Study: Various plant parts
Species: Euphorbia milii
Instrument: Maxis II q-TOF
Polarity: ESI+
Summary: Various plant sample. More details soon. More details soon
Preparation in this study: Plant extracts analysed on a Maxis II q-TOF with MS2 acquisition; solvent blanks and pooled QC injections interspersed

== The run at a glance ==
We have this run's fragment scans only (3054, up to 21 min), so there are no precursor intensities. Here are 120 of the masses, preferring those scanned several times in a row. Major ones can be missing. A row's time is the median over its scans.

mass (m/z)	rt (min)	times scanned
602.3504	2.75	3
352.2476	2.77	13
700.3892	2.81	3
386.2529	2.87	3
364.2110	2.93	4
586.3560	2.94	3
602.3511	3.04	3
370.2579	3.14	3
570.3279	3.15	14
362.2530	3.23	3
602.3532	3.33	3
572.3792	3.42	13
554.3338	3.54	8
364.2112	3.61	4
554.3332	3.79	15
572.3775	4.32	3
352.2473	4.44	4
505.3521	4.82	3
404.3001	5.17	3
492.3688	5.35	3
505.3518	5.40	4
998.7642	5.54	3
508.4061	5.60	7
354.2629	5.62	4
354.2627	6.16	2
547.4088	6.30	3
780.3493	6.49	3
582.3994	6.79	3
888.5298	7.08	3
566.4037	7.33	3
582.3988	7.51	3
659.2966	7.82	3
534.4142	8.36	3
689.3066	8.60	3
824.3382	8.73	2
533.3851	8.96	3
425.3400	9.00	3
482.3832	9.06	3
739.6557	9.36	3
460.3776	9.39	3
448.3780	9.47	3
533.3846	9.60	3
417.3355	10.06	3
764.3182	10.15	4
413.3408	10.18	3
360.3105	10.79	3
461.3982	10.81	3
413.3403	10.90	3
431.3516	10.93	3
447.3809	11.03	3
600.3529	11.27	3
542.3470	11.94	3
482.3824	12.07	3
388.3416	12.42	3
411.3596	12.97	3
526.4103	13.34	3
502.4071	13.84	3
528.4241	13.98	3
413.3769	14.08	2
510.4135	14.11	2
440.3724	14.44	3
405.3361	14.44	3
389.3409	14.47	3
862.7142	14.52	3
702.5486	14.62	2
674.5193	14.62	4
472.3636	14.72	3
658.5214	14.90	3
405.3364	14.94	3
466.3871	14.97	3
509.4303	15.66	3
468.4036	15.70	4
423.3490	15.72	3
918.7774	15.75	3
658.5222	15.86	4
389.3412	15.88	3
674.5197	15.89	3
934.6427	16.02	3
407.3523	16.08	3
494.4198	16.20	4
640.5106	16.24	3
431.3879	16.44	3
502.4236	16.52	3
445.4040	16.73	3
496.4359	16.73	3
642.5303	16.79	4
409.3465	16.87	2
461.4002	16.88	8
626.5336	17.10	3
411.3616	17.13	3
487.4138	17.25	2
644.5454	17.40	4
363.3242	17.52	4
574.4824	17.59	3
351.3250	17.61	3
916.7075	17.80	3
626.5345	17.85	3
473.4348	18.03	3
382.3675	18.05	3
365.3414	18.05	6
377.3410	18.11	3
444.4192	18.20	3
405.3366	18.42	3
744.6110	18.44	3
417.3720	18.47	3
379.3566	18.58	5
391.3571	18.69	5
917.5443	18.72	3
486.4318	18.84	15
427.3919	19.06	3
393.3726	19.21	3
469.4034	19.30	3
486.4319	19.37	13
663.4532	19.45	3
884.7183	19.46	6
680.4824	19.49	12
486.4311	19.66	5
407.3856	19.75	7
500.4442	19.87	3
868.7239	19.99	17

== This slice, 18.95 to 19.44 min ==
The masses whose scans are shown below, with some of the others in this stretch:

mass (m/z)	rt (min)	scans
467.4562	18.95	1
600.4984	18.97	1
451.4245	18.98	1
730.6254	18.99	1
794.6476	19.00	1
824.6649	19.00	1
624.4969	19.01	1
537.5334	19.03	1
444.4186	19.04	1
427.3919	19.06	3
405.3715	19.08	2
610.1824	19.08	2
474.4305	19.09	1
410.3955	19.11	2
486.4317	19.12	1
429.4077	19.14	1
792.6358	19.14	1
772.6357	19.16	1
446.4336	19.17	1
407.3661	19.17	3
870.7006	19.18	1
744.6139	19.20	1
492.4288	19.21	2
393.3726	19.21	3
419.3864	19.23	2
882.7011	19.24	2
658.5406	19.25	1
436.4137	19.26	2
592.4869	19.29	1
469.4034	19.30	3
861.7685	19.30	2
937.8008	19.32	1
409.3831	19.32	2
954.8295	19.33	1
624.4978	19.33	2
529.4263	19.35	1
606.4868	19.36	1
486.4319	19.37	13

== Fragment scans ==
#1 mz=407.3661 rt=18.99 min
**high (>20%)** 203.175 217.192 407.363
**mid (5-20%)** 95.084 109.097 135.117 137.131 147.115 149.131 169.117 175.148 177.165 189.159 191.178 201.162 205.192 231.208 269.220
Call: Ion C30H47+, likely [M+H-2H2O]+ of C30H50O2; structure open. (p = 0.75).
Peaks:
m/z 407.363 precursor
m/z 231.208 C17H27+
m/z 217.192 C16H25+
m/z 201.162 C15H21+
m/z 191.178 C14H23+
m/z 177.165 C13H21+
m/z 175.148 C13H19+
m/z 147.115 C11H15+
m/z 137.131 C10H17+
m/z 135.117 C10H15+
m/z 95.084 C7H11+

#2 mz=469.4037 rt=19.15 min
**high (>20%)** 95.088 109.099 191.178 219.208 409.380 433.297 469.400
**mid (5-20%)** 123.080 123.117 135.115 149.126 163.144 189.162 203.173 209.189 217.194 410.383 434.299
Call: Ion C32H53O2+, likely [M+H]+ of C32H52O2; structure open. A better scan would help confirm this. (p = 0.83).
Ranked candidates for C32H52O2 [M+H]+:
beta-amyrin acetate, CC(=O)OC1CCC2(C)C(CCC3(C)C2CC=C2C4CC(C)(C)CCC4(C)CCC23C)C1(C)C, p=0.06
CC(=O)OC1CCC2(C)C(CCC3(C)C2CC=C2C4C(C)C(C)CCC4(C)CCC23C)C1(C)C, p=0.06
not listed, p=0.88
Peaks:
m/z 469.400 precursor
m/z 409.380 C30H49+
m/z 217.194 C16H25+
m/z 209.189 C14H25O+
m/z 191.178 C14H23+
m/z 189.162 C14H21+
m/z 135.115 C10H15+
m/z 123.117 C9H15+
m/z 123.080 C8H11O+

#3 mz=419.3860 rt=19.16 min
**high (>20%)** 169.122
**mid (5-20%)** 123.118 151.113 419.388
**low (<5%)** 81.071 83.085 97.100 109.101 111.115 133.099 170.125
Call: Tentative composition C28H51O2+. (p = 0.71).
Ranked candidates for C28H50O2 [M+H]+:
[(Z)-octadec-9-enyl] 3-cyclohexyl-2-methylprop-2-enoate, CCCCCCCCC=CCCCCCCCCOC(=O)C(C)=CC1CCCCC1, p=0.16
CCCCCCCCC=CCCCCCCCCOC(=O)C1C(C=C(C)C)C1(C)C (in silico), p=0.09
not listed, p=0.75
Peaks:
m/z 419.388 precursor
m/z 169.122 C10H17O2+
m/z 151.113 C10H15O+
m/z 123.118 C9H15+
m/z 97.100 C7H13+

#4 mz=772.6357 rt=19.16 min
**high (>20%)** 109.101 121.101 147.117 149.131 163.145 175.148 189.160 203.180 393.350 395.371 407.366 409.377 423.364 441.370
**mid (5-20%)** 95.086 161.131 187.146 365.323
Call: No formula scored well. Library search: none.

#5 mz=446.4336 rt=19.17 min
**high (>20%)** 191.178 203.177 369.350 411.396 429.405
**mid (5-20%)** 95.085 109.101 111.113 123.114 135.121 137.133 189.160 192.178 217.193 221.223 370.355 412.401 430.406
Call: Ion C30H56NO+, likely [M+NH4]+ of C30H52O; structure open. (p = 0.95).
Peaks:
m/z 429.405 C30H53O+
m/z 411.396 C30H51+
m/z 369.350 C27H45+
m/z 217.193 C16H25+
m/z 203.177 C15H23+
m/z 191.178 C14H23+
m/z 137.133 C10H17+
m/z 109.101 C8H13+
m/z 95.085 C7H11+

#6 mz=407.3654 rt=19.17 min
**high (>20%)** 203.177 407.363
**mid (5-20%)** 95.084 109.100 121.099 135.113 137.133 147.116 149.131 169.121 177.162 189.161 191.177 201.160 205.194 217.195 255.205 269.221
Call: The ion is C30H47+. (p = 1.00).
Peaks:
m/z 407.363 precursor
m/z 217.195 C16H25+
m/z 205.194 C15H25+
m/z 203.177 C15H23+
m/z 191.177 C14H23+
m/z 189.161 C14H21+
m/z 177.162 C13H21+
m/z 147.116 C11H15+
m/z 137.133 C10H17+
m/z 109.100 C8H13+
m/z 95.084 C7H11+

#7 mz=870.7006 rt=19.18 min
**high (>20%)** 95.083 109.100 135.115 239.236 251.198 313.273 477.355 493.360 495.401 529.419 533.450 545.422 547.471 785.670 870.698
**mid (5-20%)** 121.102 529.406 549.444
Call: Ion C50H96NO10+, likely [M+H]+ of C50H95NO10; structure open. A better scan would help confirm this. (p = 0.72).
Peaks:
m/z 870.698 precursor
m/z 549.444 C34H61O5+
m/z 547.471 C35H63O4+
m/z 533.450 C34H61O4+
m/z 529.406 C30H57O7+
m/z 495.401 C30H55O5+
m/z 313.273 C19H37O3+
m/z 251.198 C16H27O2+
m/z 239.236 C16H31O+
m/z 135.115 C10H15+
m/z 109.100 C8H13+

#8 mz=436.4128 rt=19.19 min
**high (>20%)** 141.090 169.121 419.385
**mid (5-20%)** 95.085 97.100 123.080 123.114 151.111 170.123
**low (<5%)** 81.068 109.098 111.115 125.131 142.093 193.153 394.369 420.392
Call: Tentative composition C28H54NO2+. A better scan would help confirm this. (p = 0.62).
Peaks:
m/z 419.385 C28H51O2+
m/z 169.121 C10H17O2+
m/z 151.111 C10H15O+
m/z 141.090 C8H13O2+
m/z 123.080 C8H11O+
m/z 97.100 C7H13+
m/z 95.085 C7H11+

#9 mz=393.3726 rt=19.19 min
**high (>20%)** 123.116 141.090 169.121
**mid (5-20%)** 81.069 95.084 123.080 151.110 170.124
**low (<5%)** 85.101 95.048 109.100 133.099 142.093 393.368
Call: Ion C26H49O2+, likely [M+H]+ of C26H48O2; structure open. A better scan would help confirm this. (p = 0.73).
Peaks:
m/z 393.368 precursor
m/z 169.121 C10H17O2+
m/z 151.110 C10H15O+
m/z 141.090 C8H13O2+
m/z 123.116 C9H15+
m/z 123.080 C8H11O+
m/z 95.084 C7H11+
m/z 81.069 C6H9+

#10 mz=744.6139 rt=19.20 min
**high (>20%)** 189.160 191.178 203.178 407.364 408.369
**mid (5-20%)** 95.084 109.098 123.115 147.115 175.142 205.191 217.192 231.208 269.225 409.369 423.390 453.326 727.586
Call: Tentative composition C46H82NO6+. A better scan would help confirm this. (p = 0.78).
Peaks:
m/z 727.586 C46H79O6+
m/z 407.364 C30H47+
m/z 269.225 C20H29+
m/z 231.208 C17H27+
m/z 203.178 C15H23+
m/z 191.178 C14H23+
m/z 147.115 C11H15+
m/z 123.115 C9H15+
m/z 95.084 C7H11+

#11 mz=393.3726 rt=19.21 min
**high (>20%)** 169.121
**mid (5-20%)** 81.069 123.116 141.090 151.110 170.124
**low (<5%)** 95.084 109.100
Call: Ion C26H49O2+, likely [M+H]+ of C26H48O2; structure open. (p = 0.78). Likely class: Fatty Acyls.
Peaks:
m/z 169.121 C10H17O2+
m/z 151.110 C10H15O+
m/z 141.090 C8H13O2+
m/z 123.116 C9H15+
m/z 81.069 C6H9+

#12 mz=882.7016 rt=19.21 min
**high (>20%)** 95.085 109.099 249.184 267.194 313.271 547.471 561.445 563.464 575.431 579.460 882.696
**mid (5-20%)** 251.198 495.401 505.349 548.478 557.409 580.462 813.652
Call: No formula scored well. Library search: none.

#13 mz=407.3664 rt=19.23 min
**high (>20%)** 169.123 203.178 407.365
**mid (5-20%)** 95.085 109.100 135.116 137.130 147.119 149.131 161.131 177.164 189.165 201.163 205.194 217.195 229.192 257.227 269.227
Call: Ion C30H47+, likely [M+H-2H2O]+ of C30H50O2; structure open. (p = 0.75).
Peaks:
m/z 407.365 precursor
m/z 269.227 C20H29+
m/z 257.227 C19H29+
m/z 229.192 C17H25+
m/z 217.195 C16H25+
m/z 205.194 C15H25+
m/z 203.178 C15H23+
m/z 201.163 C15H21+
m/z 189.165 C14H21+
m/z 177.164 C13H21+
m/z 135.116 C10H15+
m/z 109.100 C8H13+
m/z 95.085 C7H11+

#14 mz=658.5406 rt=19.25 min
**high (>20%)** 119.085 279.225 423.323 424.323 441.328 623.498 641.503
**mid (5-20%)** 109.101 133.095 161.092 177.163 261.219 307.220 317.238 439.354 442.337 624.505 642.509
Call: Mass differences fit H2O + NH3 to 623.498. No formula scored well. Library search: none.

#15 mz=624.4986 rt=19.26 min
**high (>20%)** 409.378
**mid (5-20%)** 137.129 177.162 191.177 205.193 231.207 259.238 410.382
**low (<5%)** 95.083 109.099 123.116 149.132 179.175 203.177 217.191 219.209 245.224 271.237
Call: Ion C40H66NO4+, likely [M+NH4]+ of C40H62O4; structure open. (p = 0.97).
Peaks:
m/z 409.378 C30H49+
m/z 259.238 C19H31+
m/z 231.207 C17H27+
m/z 205.193 C15H25+
m/z 203.177 C15H23+
m/z 191.177 C14H23+
m/z 177.162 C13H21+

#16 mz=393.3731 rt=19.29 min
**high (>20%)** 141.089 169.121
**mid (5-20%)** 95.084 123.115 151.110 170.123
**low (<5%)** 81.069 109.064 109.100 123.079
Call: Ion C26H49O2+, likely [M+H]+ of C26H48O2; structure open. (p = 0.77).
Peaks:
m/z 169.121 C10H17O2+
m/z 151.110 C10H15O+
m/z 123.115 C9H15+
m/z 95.084 C7H11+
m/z 81.069 C6H9+

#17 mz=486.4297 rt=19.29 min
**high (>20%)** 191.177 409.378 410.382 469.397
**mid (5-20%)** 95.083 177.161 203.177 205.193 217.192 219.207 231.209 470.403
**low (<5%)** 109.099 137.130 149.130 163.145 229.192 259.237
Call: Elutes with scan 2, and the two masses fit one molecule, C32H52O2, as [M+H]+ there and [M+NH4]+ here. That would make the ion C32H56NO2+.
Ranked candidates for C32H52O2 [M+NH4]+:
lupeol acetate, C=C(C)C1CCC2(C)CCC3(C)C(CCC4C5(C)CCC(OC(C)=O)C(C)(C)C5CCC43C)C12, p=0.19
taraxasterol acetate, C=C1CCC2(C)CCC3(C)C(CCC4C5(C)CCC(OC(C)=O)C(C)(C)C5CCC43C)C2C1C, p=0.12
Germanicol acetate, CC(=O)OC1CCC2(C)C(CCC3(C)C2CCC2C4=CC(C)(C)CCC4(C)CCC23C)C1(C)C, p=0.09
not listed, p=0.60
Peaks:
m/z 470.403 C31H52NO2+
m/z 409.378 C30H49+
m/z 231.209 C17H27+
m/z 217.192 C16H25+
m/z 205.193 C15H25+
m/z 203.177 C15H23+
m/z 191.177 C14H23+
m/z 95.083 C7H11+

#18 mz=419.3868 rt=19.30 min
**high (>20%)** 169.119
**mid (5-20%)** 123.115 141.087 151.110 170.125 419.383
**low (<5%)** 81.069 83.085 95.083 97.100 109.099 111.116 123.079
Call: Tentative formulas, best first: C26H52NaO2+, score 0.08. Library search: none.

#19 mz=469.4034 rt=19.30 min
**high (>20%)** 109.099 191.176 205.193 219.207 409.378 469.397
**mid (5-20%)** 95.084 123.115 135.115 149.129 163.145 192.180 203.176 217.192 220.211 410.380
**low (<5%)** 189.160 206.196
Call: The ion is C32H53O2+. A better scan would help confirm this. Some main peaks are unassigned, so the spectrum may be mixed.

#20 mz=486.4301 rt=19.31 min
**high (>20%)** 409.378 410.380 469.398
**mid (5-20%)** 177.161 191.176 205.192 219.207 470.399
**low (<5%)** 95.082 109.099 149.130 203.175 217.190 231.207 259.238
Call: Appears at about the same time as scan 2, and the two masses fit one molecule, C32H52O2, as [M+H]+ there and [M+NH4]+ here. The ion is then C32H56NO2+.
Peaks:
m/z 469.398 C32H53O2+
m/z 409.378 C30H49+

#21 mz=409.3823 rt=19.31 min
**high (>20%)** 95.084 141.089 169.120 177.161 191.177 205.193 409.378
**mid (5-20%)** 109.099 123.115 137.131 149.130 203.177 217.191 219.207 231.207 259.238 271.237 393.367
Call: The ion is C30H49+. A better scan would help confirm this. Some main peaks are unassigned, so the spectrum may be mixed.

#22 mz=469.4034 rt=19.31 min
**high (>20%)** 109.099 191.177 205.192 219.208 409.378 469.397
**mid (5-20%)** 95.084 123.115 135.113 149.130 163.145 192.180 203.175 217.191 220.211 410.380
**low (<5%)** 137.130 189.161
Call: The ion is C32H53O2+. A better scan would help confirm this. (p = 0.96).
Ranked candidates for C32H52O2 [M+H]+:
beta-amyrin acetate, CC(=O)OC1CCC2(C)C(CCC3(C)C2CC=C2C4CC(C)(C)CCC4(C)CCC23C)C1(C)C, p=0.06
CC(=O)OC1CCC2(C)C(CCC3(C)C2CC=C2C4C(C)C(C)CCC4(C)CCC23C)C1(C)C, p=0.06
not listed, p=0.88
Peaks:
m/z 409.378 C30H49+
m/z 191.177 C14H23+
m/z 123.115 C9H15+
m/z 109.099 C8H13+
m/z 95.084 C7H11+

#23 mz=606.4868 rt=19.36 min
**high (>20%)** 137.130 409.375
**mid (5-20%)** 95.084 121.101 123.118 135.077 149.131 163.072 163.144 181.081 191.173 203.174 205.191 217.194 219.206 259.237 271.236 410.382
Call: Tentative composition C38H65NNaO3+. Another ion of the same compound would help confirm this. (p = 0.77).
Peaks:
m/z 410.382 C29H48N+
m/z 163.072 C8H12NaO2+
m/z 135.077 C7H12NaO+
m/z 123.118 C9H15+

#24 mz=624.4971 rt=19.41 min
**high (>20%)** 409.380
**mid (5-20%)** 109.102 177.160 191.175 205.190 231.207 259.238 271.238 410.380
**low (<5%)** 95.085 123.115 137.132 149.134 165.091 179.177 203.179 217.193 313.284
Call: Ion C40H66NO4+, likely [M+NH4]+ of C40H62O4; structure open. (p = 0.96).
Peaks:
m/z 409.380 C30H49+
m/z 165.091 C10H13O2+
m/z 137.132 C10H17+
m/z 109.102 C8H13+
m/z 95.085 C7H11+

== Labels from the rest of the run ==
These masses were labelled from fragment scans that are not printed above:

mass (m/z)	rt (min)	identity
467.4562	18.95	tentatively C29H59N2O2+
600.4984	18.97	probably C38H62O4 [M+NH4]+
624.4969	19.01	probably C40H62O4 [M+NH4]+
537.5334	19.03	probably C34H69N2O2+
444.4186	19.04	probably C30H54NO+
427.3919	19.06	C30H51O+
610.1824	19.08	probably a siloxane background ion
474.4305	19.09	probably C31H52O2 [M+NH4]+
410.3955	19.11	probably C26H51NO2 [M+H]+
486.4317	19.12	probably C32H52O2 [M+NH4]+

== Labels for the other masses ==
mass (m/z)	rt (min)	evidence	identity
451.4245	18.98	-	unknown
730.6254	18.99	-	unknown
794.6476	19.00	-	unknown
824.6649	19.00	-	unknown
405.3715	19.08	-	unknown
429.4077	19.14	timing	probably [M+H]+ of the molecule that gives 446.4336 (C30H52O)
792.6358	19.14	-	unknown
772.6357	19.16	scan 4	unknown
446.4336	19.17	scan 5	probably C30H52O [M+NH4]+
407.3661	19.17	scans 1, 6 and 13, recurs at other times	probably C30H50O2 [M+H-2H2O]+ (perhaps background, or a peak's tail)
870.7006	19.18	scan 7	probably C50H95NO10 [M+H]+
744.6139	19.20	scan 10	tentatively C46H82NO6+
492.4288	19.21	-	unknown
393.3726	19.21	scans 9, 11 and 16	probably C26H48O2 [M+H]+
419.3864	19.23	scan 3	tentatively C28H51O2+
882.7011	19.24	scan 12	unknown
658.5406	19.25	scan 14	unknown
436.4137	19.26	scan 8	tentatively C28H54NO2+
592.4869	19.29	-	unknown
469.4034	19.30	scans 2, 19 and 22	probably C32H52O2 [M+H]+
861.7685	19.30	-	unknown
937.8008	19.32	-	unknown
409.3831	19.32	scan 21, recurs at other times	probably C30H49+ (the spectrum may be mixed) (perhaps background, or a peak's tail)
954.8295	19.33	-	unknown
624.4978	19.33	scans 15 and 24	probably C40H62O4 [M+NH4]+
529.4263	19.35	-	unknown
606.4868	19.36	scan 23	tentatively C38H65NNaO3+
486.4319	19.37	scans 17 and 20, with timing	probably [M+NH4]+ of the molecule that gives 469.4034 (C32H52O2)

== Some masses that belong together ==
- At 19.17 min, 2 masses probably come from one molecule, C30H52O: 446.4336 [M+NH4]+ and 429.4077 [M+H]+.
- At 19.30 min, 2 masses probably come from one molecule, C32H52O2: 469.4034 [M+H]+ and 486.4319 [M+NH4]+.